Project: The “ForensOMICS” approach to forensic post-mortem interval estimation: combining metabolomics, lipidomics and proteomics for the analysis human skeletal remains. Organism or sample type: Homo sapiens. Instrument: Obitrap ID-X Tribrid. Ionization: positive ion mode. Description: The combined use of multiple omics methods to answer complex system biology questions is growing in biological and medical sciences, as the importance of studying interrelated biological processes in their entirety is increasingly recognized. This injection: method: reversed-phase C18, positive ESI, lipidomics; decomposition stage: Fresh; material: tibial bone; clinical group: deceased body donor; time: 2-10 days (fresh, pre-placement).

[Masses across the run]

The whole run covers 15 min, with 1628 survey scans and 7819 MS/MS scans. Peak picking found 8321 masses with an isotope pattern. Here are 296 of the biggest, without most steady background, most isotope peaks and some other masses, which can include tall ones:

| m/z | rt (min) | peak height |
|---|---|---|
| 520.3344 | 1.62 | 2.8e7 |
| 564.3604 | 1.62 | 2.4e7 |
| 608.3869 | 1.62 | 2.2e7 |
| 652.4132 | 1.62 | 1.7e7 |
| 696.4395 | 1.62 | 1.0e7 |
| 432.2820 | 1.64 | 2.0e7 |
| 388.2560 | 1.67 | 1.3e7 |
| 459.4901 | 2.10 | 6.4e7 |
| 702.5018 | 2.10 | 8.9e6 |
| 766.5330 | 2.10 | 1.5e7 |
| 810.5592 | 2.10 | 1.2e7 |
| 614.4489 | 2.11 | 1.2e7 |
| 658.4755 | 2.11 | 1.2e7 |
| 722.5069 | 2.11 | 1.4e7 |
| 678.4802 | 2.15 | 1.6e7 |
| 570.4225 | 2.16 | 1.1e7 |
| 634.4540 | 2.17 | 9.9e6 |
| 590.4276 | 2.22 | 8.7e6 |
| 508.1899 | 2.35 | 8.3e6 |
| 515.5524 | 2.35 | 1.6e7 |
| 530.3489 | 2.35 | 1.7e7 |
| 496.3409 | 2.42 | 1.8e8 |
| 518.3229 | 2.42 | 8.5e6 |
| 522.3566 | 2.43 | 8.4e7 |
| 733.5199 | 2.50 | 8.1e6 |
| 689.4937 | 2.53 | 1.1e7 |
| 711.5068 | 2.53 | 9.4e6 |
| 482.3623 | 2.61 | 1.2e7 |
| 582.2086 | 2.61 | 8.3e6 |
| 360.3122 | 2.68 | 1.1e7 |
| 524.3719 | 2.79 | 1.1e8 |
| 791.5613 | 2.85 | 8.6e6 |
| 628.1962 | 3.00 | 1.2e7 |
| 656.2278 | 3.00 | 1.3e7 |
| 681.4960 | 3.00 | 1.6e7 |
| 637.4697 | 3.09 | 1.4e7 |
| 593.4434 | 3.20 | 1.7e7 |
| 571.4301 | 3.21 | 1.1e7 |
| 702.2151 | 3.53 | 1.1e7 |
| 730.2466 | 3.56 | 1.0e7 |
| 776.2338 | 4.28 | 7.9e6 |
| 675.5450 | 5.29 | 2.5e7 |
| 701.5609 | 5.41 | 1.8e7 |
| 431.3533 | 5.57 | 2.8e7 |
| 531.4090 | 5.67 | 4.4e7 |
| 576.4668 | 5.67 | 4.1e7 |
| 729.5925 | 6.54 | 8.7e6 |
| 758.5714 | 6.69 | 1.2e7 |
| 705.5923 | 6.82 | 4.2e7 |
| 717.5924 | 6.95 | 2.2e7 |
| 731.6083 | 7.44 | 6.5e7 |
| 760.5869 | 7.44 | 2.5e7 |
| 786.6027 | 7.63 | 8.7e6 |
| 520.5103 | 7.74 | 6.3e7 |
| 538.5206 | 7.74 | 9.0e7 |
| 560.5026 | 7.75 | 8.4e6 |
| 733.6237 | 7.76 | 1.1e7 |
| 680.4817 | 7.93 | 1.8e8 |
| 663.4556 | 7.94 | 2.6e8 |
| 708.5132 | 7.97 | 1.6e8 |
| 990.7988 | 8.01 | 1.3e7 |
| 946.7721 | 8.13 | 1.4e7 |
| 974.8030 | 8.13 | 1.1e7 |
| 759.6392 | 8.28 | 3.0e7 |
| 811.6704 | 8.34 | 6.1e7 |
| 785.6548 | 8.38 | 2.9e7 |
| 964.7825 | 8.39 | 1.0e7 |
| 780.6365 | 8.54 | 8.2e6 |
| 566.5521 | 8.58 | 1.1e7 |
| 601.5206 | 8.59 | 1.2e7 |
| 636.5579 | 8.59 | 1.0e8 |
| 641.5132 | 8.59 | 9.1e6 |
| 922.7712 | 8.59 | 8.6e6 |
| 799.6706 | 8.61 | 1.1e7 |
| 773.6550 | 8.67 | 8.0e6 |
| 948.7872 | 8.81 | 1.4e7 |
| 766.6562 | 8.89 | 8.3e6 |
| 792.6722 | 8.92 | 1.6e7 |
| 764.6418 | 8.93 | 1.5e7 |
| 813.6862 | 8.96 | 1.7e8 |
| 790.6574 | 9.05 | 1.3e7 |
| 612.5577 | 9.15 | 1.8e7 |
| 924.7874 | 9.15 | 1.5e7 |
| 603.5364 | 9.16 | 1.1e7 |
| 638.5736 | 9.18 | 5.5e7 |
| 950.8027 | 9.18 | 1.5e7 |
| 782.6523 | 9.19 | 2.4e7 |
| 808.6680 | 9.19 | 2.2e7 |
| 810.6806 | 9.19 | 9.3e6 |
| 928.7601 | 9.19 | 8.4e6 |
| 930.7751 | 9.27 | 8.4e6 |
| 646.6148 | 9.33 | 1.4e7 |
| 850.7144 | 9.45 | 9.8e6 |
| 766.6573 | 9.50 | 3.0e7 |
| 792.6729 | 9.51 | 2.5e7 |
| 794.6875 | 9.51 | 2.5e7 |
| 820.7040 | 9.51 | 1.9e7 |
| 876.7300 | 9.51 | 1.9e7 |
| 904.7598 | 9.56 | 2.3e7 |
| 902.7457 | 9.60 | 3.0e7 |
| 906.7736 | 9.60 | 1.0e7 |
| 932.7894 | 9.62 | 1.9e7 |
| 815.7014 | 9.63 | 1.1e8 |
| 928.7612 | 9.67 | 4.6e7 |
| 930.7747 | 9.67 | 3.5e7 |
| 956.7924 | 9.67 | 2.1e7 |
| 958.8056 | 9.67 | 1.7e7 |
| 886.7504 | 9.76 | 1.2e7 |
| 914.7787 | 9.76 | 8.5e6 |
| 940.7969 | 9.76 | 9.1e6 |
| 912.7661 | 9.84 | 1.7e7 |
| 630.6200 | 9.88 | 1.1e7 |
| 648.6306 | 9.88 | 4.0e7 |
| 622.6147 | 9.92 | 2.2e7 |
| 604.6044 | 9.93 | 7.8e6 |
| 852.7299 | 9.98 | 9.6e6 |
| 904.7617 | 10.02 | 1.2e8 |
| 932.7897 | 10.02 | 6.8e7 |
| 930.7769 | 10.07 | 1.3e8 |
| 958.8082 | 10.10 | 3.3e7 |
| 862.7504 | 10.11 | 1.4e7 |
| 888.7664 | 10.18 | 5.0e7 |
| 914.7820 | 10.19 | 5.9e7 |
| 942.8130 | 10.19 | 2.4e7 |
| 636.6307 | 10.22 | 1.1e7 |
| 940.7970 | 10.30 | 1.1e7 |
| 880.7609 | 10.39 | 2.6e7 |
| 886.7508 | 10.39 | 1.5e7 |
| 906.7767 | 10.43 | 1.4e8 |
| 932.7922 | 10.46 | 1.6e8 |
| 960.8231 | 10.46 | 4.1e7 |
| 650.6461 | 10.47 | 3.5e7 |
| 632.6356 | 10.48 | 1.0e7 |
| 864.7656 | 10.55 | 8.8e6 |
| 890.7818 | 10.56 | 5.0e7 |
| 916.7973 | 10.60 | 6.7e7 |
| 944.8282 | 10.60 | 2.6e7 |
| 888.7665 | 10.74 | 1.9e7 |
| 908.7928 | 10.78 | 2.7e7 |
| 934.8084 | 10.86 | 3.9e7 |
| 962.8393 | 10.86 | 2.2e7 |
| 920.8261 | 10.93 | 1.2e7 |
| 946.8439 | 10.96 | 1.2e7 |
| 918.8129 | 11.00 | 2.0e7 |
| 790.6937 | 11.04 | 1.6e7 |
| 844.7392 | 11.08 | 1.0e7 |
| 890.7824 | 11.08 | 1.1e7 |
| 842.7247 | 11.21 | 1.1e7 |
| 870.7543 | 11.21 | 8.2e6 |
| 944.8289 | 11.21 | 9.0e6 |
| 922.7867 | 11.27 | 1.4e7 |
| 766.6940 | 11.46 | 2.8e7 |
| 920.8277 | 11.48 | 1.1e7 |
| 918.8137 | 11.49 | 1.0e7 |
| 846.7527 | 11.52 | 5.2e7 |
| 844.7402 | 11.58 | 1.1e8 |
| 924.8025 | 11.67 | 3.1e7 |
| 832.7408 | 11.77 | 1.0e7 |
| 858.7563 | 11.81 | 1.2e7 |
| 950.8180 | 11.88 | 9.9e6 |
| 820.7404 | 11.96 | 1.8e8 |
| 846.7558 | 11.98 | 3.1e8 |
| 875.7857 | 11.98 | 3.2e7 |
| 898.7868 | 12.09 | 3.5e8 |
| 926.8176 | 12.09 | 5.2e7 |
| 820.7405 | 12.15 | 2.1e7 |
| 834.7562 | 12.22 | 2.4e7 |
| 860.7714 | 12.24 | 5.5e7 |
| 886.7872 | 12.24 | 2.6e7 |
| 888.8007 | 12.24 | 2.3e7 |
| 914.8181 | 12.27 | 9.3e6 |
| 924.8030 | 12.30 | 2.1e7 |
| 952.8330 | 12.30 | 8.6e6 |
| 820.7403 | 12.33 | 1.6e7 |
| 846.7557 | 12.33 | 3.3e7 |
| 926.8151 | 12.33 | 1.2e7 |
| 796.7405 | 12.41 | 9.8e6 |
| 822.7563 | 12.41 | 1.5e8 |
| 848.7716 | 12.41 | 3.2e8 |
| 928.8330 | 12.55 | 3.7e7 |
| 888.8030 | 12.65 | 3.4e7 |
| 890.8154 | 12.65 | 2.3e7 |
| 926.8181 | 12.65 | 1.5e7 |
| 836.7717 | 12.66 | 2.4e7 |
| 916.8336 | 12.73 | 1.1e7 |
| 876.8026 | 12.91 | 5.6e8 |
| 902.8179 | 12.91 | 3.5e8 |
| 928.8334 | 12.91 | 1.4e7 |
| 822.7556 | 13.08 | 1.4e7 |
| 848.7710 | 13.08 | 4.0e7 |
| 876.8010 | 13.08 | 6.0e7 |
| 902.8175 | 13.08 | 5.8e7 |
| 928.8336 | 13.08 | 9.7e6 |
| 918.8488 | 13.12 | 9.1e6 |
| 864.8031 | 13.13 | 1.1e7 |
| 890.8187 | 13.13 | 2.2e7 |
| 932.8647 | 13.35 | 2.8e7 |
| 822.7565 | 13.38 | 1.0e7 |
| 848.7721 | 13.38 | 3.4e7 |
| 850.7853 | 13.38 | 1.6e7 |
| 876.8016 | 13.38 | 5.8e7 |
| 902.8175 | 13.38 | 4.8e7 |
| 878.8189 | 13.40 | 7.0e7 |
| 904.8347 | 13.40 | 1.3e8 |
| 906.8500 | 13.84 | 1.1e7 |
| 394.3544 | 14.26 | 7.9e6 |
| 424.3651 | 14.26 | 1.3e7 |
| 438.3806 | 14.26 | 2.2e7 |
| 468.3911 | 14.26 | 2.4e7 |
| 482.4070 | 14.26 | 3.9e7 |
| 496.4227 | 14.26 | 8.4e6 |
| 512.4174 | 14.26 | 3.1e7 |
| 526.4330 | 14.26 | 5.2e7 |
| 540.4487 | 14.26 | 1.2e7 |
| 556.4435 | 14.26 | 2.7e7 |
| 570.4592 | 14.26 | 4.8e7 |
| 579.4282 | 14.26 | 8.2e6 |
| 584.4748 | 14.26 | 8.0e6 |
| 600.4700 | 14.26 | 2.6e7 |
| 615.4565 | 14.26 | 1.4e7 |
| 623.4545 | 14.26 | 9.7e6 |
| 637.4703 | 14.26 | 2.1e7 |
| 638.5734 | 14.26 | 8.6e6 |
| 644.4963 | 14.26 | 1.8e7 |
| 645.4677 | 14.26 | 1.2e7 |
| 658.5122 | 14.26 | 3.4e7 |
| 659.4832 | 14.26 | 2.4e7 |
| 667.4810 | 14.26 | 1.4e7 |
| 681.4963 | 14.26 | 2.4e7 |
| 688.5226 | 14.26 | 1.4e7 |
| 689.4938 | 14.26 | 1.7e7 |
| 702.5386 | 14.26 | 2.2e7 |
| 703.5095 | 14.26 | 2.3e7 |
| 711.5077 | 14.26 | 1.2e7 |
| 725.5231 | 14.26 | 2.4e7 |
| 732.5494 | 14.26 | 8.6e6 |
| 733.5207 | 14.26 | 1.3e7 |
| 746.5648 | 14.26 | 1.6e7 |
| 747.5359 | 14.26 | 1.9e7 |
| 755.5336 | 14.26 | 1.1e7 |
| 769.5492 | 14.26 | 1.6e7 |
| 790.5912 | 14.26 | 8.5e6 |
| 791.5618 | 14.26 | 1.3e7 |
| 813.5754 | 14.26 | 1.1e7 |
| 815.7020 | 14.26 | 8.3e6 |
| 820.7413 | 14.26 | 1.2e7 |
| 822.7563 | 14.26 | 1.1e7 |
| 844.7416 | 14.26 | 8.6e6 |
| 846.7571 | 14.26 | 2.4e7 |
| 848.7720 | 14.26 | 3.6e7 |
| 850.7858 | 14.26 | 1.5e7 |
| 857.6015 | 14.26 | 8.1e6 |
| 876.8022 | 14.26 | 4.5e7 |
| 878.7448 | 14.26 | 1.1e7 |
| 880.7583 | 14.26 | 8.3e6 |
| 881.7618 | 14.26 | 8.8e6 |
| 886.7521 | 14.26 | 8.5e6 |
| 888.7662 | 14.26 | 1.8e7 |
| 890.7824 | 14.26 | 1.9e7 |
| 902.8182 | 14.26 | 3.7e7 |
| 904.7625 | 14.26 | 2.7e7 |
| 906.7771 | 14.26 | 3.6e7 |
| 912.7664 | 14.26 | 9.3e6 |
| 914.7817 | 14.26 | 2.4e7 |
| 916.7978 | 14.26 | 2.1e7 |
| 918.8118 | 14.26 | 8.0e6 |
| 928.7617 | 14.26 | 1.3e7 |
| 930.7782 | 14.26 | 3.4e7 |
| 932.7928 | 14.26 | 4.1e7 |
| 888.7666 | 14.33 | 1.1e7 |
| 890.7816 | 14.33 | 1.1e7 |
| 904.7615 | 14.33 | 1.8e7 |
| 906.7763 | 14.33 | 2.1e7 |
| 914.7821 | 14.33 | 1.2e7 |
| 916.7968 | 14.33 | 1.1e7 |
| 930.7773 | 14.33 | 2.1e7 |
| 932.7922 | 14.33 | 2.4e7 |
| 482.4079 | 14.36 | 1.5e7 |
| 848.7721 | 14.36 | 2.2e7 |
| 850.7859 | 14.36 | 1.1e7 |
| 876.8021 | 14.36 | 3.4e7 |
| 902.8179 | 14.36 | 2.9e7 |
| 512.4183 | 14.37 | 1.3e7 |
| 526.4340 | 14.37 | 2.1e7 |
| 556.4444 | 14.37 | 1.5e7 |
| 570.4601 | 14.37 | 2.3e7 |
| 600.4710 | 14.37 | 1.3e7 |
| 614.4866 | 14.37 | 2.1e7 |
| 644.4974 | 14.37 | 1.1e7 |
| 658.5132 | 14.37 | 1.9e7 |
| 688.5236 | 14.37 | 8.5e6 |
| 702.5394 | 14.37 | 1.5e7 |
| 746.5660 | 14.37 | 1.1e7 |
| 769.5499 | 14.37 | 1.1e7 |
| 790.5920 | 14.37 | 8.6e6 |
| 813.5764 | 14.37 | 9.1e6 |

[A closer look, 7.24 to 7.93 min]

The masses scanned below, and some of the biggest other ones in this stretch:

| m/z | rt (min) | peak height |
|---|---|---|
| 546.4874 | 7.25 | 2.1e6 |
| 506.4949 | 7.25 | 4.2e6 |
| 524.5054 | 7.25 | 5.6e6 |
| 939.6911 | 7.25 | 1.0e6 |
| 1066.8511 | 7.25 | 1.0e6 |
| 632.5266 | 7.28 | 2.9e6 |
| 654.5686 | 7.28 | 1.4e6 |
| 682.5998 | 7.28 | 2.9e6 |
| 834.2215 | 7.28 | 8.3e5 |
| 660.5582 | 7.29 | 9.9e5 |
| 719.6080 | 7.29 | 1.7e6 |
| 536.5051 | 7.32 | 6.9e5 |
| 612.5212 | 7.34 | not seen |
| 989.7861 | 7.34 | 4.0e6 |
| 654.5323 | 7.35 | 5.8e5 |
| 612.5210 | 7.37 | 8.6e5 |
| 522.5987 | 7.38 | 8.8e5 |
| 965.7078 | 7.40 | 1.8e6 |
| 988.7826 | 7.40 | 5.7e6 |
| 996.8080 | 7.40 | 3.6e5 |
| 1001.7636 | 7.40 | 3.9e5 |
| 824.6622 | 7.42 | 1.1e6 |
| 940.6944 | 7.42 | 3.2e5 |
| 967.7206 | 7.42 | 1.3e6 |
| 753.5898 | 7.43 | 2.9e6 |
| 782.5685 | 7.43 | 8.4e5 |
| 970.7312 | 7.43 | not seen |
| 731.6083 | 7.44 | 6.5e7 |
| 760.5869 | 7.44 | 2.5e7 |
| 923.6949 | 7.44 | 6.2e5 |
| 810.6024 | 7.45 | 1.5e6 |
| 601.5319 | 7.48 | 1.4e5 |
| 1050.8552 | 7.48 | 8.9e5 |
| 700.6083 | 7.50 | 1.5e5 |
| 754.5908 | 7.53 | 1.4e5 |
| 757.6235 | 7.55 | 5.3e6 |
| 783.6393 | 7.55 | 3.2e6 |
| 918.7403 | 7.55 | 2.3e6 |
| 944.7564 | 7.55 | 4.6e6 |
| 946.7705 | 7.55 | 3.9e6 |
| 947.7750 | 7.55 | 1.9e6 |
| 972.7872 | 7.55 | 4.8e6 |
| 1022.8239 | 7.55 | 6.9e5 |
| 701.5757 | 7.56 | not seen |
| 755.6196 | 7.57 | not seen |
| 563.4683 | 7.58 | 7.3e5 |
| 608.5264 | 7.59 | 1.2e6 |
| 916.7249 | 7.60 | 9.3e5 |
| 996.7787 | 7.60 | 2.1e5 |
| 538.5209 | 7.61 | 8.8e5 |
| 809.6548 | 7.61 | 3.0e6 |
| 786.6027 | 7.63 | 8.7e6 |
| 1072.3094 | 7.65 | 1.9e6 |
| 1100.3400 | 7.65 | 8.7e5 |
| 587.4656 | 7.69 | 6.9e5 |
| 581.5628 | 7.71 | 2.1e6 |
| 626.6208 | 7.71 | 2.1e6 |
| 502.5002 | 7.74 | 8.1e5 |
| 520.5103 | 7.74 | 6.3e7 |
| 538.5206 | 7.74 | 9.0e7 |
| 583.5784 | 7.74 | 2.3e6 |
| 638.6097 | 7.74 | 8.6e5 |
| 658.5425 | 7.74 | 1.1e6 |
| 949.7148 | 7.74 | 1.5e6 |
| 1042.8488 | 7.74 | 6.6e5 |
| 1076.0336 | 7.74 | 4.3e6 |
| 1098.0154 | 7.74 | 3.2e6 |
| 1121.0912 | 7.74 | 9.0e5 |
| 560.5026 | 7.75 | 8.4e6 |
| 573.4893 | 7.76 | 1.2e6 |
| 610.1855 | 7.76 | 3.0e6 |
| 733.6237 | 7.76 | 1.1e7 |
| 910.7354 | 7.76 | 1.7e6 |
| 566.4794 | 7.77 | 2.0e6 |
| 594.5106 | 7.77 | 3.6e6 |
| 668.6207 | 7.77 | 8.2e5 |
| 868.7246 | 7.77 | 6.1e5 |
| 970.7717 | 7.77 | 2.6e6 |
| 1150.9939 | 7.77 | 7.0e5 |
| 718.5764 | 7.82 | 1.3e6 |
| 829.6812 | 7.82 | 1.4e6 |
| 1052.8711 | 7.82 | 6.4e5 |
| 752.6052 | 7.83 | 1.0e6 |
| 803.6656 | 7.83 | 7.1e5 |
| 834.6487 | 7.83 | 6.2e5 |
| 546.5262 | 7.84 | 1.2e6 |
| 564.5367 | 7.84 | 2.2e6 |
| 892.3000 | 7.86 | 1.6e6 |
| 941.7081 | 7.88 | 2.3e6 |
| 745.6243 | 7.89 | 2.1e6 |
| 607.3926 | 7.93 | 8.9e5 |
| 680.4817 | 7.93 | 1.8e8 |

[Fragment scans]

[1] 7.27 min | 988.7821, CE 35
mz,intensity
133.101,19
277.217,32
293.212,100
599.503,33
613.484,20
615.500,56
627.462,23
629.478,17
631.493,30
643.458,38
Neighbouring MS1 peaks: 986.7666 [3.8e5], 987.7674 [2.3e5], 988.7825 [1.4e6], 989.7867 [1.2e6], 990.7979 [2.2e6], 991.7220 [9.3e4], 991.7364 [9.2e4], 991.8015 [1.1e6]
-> Ion formula probably C59H106NO10+.
Peak assignments:
277.217 C18H29O2+
293.212 C18H29O3+
599.503 C39H67O4+
613.484 C39H65O5+
615.500 C39H67O5+
627.462 C39H63O6+
629.478 C39H65O6+
631.493 C39H67O6+
643.458 C39H63O7+

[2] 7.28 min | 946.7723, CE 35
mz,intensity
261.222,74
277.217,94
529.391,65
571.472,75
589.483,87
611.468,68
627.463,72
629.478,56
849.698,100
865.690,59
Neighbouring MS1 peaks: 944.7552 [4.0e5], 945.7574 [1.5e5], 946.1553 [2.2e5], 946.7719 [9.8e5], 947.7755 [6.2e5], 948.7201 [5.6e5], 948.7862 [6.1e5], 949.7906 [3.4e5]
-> Ion formula probably C57H104NO9+. This scan alone may not settle the call.
Peak assignments:
261.222 C18H29O+
277.217 C18H29O2+
529.391 C33H53O5+
571.472 C37H63O4+
589.483 C37H65O5+
629.478 C39H65O6+
849.698 C55H93O6+
865.690 C55H93O7+

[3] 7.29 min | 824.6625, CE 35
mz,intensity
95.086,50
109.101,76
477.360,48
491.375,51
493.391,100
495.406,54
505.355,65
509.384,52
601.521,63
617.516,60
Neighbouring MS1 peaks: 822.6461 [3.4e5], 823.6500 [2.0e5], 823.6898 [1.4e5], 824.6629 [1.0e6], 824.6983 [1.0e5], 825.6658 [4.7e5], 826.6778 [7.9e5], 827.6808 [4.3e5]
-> Ion formula probably C48H90NO9+.
Peak assignments:
95.086 C7H11+
109.101 C8H13+
477.360 C29H49O5+
491.375 C30H51O5+
493.391 C30H53O5+
495.406 C30H55O5+
509.384 C30H53O6+
601.521 C39H69O4+
617.516 C39H69O5+

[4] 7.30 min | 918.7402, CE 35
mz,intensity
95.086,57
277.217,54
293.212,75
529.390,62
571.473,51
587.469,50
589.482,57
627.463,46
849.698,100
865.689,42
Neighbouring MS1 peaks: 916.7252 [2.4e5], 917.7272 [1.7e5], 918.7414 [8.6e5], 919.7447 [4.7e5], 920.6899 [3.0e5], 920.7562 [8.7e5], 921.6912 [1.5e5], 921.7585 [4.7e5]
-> Ion formula probably C55H100NO9+.
Peak assignments:
95.086 C7H11+
277.217 C18H29O2+
293.212 C18H29O3+
529.390 C33H53O5+
571.473 C37H63O4+
587.469 C37H63O5+
589.482 C37H65O5+
865.689 C55H93O7+ loss of 2 H2O + NH3

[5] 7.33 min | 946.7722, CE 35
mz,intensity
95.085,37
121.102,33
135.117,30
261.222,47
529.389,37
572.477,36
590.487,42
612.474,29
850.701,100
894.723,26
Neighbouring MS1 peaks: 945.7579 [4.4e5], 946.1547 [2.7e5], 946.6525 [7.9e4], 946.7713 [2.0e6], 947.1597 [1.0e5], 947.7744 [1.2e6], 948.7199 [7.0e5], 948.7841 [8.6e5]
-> Ion formula probably C57H104NO9+. This scan alone may not settle the call.
Peak assignments:
95.085 C7H11+
121.102 C9H13+
135.117 C10H15+
261.222 C18H29O+
529.389 C33H53O5+
612.474 C39H64O5+•

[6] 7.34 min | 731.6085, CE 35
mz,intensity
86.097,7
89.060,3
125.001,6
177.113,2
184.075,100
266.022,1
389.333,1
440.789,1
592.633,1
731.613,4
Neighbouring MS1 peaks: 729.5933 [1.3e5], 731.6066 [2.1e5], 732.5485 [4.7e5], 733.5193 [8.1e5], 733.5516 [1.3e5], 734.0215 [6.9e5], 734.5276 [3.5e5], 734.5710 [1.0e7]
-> Level 3: SM 36:1;O2 | C41H83N2O6P | [M+H]+. Sum composition; the individual chains are not resolved.
Peak assignments:
86.097 C5H12N+
125.001 C2H6O4P+
184.075 C12H10NO+
731.613 C41H84N2O6P+ precursor

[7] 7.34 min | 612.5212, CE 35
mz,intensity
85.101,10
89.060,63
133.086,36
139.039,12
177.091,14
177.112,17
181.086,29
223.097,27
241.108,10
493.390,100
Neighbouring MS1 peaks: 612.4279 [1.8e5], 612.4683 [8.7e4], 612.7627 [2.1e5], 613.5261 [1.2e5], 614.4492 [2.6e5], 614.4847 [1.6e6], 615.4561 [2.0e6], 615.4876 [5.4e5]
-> Small ions: 139.039 C7H7O3+, 89.060 C4H9O2+, 85.101 C6H13+. Possible markers: 89.060 (polyethylene glycol unit). No confident formula. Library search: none.

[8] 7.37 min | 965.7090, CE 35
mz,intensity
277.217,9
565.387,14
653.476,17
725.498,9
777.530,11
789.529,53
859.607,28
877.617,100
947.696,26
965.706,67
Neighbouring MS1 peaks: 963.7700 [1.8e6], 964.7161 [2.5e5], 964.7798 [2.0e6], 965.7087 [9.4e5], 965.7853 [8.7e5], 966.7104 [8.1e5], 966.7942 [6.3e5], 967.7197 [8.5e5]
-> Mass differences fit H2O to 947.696. No confident formula. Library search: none.

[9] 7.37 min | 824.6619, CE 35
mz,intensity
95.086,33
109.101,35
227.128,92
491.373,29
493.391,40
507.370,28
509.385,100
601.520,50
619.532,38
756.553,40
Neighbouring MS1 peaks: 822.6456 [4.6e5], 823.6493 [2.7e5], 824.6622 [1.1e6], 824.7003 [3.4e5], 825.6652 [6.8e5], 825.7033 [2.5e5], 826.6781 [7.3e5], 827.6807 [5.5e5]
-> Ion formula probably C48H90NO9+.
Peak assignments:
95.086 C7H11+
109.101 C8H13+
227.128 C12H19O4+
491.373 C30H51O5+
493.391 C30H53O5+
507.370 C30H51O6+
509.385 C30H53O6+
601.520 C39H69O4+
619.532 C39H71O5+

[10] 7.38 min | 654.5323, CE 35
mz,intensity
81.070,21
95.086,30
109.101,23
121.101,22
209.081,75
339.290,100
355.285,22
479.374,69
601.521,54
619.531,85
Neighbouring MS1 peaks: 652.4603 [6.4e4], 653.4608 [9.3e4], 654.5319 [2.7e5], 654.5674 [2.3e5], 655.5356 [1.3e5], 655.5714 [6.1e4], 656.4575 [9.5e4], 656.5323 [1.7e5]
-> Small ions: 121.101 C9H13+, 109.101 C8H13+, 95.086 C7H11+, 81.070 C6H9+. No confident formula. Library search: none.

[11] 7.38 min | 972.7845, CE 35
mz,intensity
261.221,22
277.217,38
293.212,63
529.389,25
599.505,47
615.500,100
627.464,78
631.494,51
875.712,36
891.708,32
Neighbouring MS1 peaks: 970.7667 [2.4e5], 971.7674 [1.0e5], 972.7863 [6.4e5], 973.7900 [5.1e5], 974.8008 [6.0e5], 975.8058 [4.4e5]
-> No confident formula. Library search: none.

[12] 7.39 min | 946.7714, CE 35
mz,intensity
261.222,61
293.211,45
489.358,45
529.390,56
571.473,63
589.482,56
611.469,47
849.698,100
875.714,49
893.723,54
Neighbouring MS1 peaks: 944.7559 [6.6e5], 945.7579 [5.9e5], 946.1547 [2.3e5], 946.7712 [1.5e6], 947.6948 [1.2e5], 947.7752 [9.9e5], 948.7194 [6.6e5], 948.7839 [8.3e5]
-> Ion formula probably C57H104NO9+.
Peak assignments:
261.222 C18H29O+
293.211 C18H29O3+
489.358 C30H49O5+
529.390 C33H53O5+
571.473 C37H63O4+
589.482 C37H65O5+
849.698 C55H93O6+
875.714 C57H95O6+
893.723 C57H97O7+ loss of 2 H2O + NH3

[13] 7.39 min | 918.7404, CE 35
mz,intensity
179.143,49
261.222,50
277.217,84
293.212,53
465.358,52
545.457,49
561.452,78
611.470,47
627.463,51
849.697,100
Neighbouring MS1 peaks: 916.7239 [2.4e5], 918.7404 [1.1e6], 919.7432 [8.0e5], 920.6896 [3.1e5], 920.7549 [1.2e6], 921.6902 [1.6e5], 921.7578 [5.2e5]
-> Ion formula probably C55H100NO9+.
Peak assignments:
179.143 C12H19O+
261.222 C18H29O+
277.217 C18H29O2+
293.212 C18H29O3+
465.358 C28H49O5+
545.457 C35H61O4+
561.452 C35H61O5+

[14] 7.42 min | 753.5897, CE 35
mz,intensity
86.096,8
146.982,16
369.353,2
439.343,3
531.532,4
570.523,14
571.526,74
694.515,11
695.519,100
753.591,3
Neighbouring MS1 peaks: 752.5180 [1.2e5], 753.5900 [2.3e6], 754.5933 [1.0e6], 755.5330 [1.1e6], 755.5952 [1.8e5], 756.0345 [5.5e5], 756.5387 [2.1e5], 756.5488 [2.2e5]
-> Comes out with scan 6, and the two masses fit one molecule, C41H83N2O6P, as [M+H]+ there and [M+Na]+ here. So this ion is probably C41H83N2NaO6P+.
Peak assignments:
86.096 C5H12N+
146.982 C2H5NaO4P+
694.515 C38H74NNaO6P+ loss of C3H9N
753.591 C41H83N2NaO6P+ precursor

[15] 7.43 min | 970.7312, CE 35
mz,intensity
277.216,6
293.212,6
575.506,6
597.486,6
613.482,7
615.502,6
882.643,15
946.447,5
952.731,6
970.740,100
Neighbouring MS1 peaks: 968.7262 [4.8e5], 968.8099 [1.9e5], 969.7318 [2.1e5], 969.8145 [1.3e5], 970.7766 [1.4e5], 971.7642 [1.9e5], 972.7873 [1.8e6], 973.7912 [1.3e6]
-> No confident formula. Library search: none.

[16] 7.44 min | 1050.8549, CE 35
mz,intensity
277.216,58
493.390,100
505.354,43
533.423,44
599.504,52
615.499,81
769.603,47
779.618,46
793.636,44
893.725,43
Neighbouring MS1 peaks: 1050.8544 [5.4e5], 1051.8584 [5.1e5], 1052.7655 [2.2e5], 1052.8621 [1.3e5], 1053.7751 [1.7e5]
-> No confident formula. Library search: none.

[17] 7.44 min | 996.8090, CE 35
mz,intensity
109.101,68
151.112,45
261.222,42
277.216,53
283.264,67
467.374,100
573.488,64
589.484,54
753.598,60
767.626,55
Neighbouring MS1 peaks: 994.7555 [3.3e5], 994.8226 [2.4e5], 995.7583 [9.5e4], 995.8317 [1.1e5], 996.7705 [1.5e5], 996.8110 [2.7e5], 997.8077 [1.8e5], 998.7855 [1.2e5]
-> Small ions: 151.112 C10H15O+, 109.101 C8H13+. No confident formula. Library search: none.

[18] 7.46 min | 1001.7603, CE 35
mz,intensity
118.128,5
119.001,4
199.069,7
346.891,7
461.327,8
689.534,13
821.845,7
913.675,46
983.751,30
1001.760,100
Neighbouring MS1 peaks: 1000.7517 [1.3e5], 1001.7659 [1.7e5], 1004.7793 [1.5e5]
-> Ion formula probably C65H102NaO6+. Another ion of the same compound would help confirm this.

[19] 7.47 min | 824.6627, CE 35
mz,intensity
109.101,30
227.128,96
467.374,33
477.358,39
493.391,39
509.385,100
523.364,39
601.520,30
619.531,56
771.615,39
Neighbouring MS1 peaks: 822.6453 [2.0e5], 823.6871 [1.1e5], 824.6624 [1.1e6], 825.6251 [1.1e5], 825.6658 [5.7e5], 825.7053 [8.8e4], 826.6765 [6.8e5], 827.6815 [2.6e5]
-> Ion formula probably C48H90NO9+.
Peak assignments:
109.101 C8H13+
227.128 C12H19O4+
467.374 C28H51O5+
477.358 C29H49O5+
493.391 C30H53O5+
509.385 C30H53O6+
523.364 C30H51O7+
601.520 C39H69O4+
619.531 C39H71O5+
771.615 C48H83O7+ loss of 2 H2O + NH3

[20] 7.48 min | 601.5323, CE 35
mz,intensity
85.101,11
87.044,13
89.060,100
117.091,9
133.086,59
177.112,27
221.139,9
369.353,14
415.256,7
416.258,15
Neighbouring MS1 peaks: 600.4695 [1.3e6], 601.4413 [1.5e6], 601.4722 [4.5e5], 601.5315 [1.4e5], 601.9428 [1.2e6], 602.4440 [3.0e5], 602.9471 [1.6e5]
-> Small ions: 117.091 C6H13O2+, 89.060 C4H9O2+, 87.044 C4H7O2+, 85.101 C6H13+. Possible markers: 89.060 (polyethylene glycol unit). No confident formula. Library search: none. The spectrum may be mixed.

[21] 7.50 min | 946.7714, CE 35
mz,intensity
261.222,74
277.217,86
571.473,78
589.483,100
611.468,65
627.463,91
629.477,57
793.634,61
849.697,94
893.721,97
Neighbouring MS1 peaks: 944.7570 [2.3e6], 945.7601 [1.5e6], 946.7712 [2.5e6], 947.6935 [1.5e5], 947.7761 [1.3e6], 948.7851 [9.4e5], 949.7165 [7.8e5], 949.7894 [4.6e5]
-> Ion formula probably C57H104NO9+. This scan alone may not settle the call.
Peak assignments:
261.222 C18H29O+
277.217 C18H29O2+
571.473 C37H63O4+
589.483 C37H65O5+
629.477 C39H65O6+
849.697 C55H93O6+
893.721 C57H97O7+ loss of 2 H2O + NH3

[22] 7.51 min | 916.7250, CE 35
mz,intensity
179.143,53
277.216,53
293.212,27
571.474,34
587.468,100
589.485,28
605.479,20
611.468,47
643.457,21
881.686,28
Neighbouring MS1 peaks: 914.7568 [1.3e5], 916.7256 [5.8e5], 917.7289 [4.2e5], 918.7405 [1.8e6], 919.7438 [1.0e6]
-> Ion formula probably C55H98NO9+.
Peak assignments:
179.143 C12H19O+
277.216 C18H29O2+
293.212 C18H29O3+
571.474 C37H63O4+
587.468 C37H63O5+
589.485 C37H65O5+
605.479 C37H65O6+
611.468 C39H63O5+
643.457 C39H63O7+
881.686 C55H93O8+ loss of H2O + NH3

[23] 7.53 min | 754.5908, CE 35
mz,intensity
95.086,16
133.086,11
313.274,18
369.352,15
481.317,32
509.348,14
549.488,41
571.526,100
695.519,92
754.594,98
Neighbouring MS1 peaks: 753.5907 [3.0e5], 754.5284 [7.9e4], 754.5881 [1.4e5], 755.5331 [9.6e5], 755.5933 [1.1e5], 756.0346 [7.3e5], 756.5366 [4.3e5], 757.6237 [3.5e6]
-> Probably SM 36:1;O2, C41H83N2O6P, as [M+Na]+. The selected precursor is its M+1 isotope peak.

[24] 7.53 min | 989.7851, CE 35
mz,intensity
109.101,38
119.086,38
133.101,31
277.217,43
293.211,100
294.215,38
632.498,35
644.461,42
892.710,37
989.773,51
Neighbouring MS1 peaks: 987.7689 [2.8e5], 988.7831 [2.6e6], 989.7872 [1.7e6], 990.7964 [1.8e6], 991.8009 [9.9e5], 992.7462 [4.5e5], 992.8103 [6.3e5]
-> Small ions: 119.086 C9H11+, 109.101 C8H13+. No confident formula. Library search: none.

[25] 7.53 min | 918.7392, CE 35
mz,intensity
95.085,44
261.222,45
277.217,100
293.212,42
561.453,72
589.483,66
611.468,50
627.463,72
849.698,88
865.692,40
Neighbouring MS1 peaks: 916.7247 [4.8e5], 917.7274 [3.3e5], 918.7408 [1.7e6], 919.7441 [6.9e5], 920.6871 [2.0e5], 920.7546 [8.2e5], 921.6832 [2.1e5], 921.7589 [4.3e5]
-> Ion formula probably C55H100NO9+.
Peak assignments:
95.085 C7H11+
261.222 C18H29O+
277.217 C18H29O2+
293.212 C18H29O3+
561.453 C35H61O5+
589.483 C37H65O5+
865.692 C55H93O7+ loss of 2 H2O + NH3

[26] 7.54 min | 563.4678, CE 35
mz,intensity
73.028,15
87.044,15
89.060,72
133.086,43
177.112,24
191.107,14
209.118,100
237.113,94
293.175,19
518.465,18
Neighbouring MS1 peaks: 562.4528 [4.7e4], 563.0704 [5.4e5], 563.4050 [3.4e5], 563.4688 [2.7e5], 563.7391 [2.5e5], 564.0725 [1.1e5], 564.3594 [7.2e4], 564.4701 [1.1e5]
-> Likely formula C35H62O5 ([M+H]+, ion C35H63O5+). This scan alone may not settle the call. The spectrum may be mixed.
Peak assignments:
73.028 C3H5O2+
87.044 C4H7O2+
191.107 C12H15O2+
209.118 C12H17O3+
237.113 C13H17O4+
293.175 C17H25O4+

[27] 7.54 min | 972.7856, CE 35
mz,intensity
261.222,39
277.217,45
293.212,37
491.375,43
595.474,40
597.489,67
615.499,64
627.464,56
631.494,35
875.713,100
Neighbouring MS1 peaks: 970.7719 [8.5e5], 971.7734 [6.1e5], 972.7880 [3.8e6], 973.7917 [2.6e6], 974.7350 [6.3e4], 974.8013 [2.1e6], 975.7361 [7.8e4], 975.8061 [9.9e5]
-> No confident formula. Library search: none.

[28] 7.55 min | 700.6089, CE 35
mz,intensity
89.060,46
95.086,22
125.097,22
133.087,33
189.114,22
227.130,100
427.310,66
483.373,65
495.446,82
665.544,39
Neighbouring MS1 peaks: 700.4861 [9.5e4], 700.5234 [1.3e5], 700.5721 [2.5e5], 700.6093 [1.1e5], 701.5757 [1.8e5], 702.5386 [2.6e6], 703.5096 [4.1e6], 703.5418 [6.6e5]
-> Ion formula probably C41H82NO7+. The spectrum may be mixed.

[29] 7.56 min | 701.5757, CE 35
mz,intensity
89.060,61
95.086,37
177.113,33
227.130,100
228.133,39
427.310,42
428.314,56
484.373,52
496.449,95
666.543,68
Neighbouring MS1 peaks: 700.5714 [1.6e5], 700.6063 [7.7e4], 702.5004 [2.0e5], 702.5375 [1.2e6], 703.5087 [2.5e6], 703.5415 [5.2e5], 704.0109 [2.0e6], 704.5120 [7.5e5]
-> Small ions: 95.086 C7H11+. No confident formula. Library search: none.

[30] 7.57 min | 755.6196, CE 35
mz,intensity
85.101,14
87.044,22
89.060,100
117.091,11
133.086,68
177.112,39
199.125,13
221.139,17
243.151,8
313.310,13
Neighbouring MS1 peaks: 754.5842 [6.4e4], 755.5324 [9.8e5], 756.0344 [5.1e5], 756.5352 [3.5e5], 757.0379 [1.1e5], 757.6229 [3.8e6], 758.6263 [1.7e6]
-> Small ions: 117.091 C6H13O2+, 89.060 C4H9O2+, 87.044 C4H7O2+, 85.101 C6H13+. Possible markers: 89.060 (polyethylene glycol unit). No confident formula. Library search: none.

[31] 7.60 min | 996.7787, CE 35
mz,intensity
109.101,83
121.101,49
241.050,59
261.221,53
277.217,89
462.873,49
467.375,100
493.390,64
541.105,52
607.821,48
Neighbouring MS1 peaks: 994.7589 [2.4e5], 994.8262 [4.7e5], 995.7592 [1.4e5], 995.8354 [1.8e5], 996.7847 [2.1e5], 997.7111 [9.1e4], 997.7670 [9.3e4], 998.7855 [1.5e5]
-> Small ions: 121.101 C9H13+, 109.101 C8H13+. No confident formula. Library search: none.

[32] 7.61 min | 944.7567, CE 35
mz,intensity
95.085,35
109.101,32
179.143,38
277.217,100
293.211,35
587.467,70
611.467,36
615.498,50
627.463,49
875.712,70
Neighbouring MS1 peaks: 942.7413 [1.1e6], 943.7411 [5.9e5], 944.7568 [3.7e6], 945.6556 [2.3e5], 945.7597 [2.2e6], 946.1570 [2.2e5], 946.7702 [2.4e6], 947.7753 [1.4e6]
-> Likely formula C57H98O9 ([M+NH4]+, ion C57H102NO9+).
Peak assignments:
95.085 C7H11+
109.101 C8H13+
179.143 C12H19O+
277.217 C18H29O2+
293.211 C18H29O3+
587.467 C37H63O5+
611.467 C39H63O5+
615.498 C39H67O5+
627.463 C39H63O6+

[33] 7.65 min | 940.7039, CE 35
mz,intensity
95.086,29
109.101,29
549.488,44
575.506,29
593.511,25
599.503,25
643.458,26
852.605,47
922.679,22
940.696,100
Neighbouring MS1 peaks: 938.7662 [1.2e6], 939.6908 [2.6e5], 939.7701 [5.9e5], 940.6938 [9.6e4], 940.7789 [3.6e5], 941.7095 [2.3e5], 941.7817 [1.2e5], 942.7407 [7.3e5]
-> Small ions: 109.101 C8H13+, 95.086 C7H11+. No confident formula. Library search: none.

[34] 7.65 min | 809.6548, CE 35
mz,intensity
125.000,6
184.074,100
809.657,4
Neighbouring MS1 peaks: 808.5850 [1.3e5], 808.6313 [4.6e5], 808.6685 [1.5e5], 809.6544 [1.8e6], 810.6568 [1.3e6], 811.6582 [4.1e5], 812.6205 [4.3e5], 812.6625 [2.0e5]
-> Likely formula C47H89N2O6P ([M+H]+, ion C47H90N2O6P+).
Peak assignments:
125.000 C2H6O4P+
184.074 C5H15NO4P+
809.657 C47H90N2O6P+ precursor

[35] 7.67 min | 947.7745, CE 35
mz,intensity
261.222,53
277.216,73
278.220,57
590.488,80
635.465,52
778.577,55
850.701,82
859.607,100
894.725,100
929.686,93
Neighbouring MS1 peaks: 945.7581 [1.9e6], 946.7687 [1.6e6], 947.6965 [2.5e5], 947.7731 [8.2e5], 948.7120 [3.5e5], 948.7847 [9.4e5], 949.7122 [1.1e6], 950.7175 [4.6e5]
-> Ion formula probably C57H104NO9+. The selected precursor is its M+1 isotope peak.

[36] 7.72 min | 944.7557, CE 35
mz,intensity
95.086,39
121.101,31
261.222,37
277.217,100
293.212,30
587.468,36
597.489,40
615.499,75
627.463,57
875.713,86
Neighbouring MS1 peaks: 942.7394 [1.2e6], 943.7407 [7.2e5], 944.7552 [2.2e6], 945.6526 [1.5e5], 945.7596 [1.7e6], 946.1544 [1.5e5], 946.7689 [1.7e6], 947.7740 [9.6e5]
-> Ion formula probably C57H102NO9+.
Peak assignments:
95.086 C7H11+
121.101 C9H13+
261.222 C18H29O+
277.217 C18H29O2+
293.212 C18H29O3+
587.468 C37H63O5+
597.489 C39H65O4+
615.499 C39H67O5+
627.463 C39H63O6+

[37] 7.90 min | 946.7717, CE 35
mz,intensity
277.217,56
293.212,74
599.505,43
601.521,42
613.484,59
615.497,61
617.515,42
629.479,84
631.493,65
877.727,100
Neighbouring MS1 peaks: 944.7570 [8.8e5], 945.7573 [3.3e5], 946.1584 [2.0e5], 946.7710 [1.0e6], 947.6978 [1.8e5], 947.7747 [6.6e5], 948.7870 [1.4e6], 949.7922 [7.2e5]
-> Ion formula probably C57H104NO9+.
Peak assignments:
277.217 C18H29O2+
293.212 C18H29O3+
599.505 C39H67O4+
601.521 C39H69O4+
613.484 C39H65O5+
615.497 C39H67O5+
617.515 C39H69O5+
629.479 C39H65O6+
631.493 C39H67O6+

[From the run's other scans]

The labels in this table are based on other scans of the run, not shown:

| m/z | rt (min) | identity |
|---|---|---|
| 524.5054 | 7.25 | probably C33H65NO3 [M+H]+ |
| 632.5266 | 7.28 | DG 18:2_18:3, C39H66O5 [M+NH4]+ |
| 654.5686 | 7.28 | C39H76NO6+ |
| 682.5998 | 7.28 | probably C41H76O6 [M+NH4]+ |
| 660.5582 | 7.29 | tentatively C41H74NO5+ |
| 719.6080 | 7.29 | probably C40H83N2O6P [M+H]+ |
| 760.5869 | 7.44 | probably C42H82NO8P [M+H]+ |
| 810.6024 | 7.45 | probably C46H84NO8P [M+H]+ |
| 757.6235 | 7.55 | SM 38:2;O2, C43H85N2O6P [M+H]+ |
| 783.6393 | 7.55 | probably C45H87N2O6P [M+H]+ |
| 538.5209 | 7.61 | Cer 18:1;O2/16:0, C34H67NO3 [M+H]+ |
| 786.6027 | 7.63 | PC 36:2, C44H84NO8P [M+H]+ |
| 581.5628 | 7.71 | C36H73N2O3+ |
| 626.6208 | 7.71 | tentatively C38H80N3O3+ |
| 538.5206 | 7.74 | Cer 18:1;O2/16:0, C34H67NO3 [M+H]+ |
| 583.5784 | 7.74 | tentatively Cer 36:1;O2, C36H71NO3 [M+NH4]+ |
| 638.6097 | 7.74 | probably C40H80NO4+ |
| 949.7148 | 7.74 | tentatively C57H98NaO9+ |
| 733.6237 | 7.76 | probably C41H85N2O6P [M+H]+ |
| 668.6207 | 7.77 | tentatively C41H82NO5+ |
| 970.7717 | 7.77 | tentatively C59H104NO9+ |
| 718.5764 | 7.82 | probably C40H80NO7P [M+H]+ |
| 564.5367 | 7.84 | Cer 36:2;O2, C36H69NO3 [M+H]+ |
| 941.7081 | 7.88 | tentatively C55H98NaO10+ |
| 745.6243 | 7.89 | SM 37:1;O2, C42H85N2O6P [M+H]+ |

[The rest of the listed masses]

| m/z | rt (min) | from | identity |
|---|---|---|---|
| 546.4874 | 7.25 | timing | probably [M+Na]+ of the molecule that gives 524.5054 (C33H65NO3) |
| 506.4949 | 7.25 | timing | probably [M+H-H2O]+ of the molecule that gives 524.5054 (C33H65NO3) |
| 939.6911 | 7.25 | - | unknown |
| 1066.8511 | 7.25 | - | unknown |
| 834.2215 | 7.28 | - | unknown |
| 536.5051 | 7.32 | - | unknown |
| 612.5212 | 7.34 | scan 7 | unknown |
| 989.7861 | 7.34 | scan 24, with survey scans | probably an isotope peak of 988.7826 |
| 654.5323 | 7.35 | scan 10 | unknown |
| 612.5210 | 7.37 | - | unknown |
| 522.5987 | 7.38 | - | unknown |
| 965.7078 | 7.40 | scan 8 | unknown |
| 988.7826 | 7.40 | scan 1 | tentatively C59H106NO10+ |
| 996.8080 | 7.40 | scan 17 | unknown |
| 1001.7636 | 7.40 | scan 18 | tentatively C65H102NaO6+ |
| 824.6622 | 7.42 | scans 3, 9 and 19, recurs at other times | tentatively C48H90NO9+ (perhaps background, or a peak's tail) |
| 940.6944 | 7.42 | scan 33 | unknown |
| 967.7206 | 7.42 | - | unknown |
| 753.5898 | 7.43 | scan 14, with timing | probably [M+Na]+ of the molecule that gives 731.6083 (SM 36:1;O2) |
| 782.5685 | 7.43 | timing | probably [M+Na]+ of the molecule that gives 760.5869 (C42H82NO8P) |
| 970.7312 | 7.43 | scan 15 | unknown |
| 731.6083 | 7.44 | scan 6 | SM 36:1;O2, C41H83N2O6P [M+H]+ |
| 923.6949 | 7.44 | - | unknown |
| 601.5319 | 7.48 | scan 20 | unknown |
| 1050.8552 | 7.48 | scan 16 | unknown |
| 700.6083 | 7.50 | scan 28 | tentatively C41H82NO7+ (the spectrum may be mixed) |
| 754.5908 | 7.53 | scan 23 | perhaps an isotope peak of C41H83N2NaO6P+ |
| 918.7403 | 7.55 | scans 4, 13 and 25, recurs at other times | tentatively C55H100NO9+ (perhaps background, or a peak's tail) |
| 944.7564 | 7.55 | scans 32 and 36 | probably C57H98O9 [M+NH4]+ |
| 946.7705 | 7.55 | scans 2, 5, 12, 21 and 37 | tentatively C57H104NO9+ |
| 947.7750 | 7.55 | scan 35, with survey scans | probably an isotope peak of 946.7705 |
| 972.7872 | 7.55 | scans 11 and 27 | unknown |
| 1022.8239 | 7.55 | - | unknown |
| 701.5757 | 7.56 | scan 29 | unknown |
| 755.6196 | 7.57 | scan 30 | unknown |
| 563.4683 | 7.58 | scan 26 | probably C35H62O5 [M+H]+ (the spectrum may be mixed) |
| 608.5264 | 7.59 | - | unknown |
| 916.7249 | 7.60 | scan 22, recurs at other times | tentatively C55H98NO9+ (perhaps background, or a peak's tail) |
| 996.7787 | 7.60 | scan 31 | unknown |
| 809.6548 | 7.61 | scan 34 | probably C47H89N2O6P [M+H]+ |
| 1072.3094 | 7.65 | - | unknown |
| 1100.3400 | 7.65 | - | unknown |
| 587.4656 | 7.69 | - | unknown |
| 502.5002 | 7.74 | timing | probably [M+H-2H2O]+ of the molecule that gives 538.5206 (Cer 18:1;O2/16:0) |
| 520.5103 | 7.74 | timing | probably [M+H-H2O]+ of the molecule that gives 538.5206 (Cer 18:1;O2/16:0) |
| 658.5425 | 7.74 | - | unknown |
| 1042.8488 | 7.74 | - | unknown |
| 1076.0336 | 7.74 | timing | probably [2M+H]+ of the molecule that gives 538.5206 (Cer 18:1;O2/16:0) |
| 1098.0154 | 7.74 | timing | probably [2M+Na]+ of the molecule that gives 538.5206 (Cer 18:1;O2/16:0) |
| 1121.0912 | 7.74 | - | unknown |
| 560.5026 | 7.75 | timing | probably [M+Na]+ of the molecule that gives 538.5206 (Cer 18:1;O2/16:0) |
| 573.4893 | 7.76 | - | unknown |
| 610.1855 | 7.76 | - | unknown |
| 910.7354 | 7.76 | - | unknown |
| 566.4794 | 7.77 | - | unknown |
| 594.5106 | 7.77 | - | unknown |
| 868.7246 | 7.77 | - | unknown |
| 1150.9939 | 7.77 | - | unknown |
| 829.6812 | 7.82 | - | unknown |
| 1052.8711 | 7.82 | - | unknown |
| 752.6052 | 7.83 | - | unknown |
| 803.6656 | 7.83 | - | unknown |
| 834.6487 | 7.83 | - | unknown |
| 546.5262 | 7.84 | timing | probably [M+H-H2O]+ of the molecule that gives 564.5367 (Cer 36:2;O2) |
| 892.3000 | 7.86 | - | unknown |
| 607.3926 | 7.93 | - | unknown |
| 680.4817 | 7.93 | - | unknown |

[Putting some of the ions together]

- At 7.25 min, 3 masses probably come from one molecule, C33H65NO3: 524.5054 [M+H]+, 546.4874 [M+Na]+ and 506.4949 [M+H-H2O]+.
- At 7.44 min, 2 masses probably come from one molecule, SM 36:1;O2 (C41H83N2O6P): 731.6083 [M+H]+ and 753.5898 [M+Na]+.
- At 7.44 min, 2 masses probably come from one molecule, C42H82NO8P: 760.5869 [M+H]+ and 782.5685 [M+Na]+.
- At 7.74 min, 6 masses probably come from one molecule, Cer 18:1;O2/16:0 (C34H67NO3): 538.5206 [M+H]+, 560.5026 [M+Na]+, 520.5103 [M+H-H2O]+, 502.5002 [M+H-2H2O]+, 1076.0336 [2M+H]+ and 1098.0154 [2M+Na]+.
- At 7.84 min, 2 masses probably come from one molecule, Cer 36:2;O2 (C36H69NO3): 564.5367 [M+H]+ and 546.5262 [M+H-H2O]+.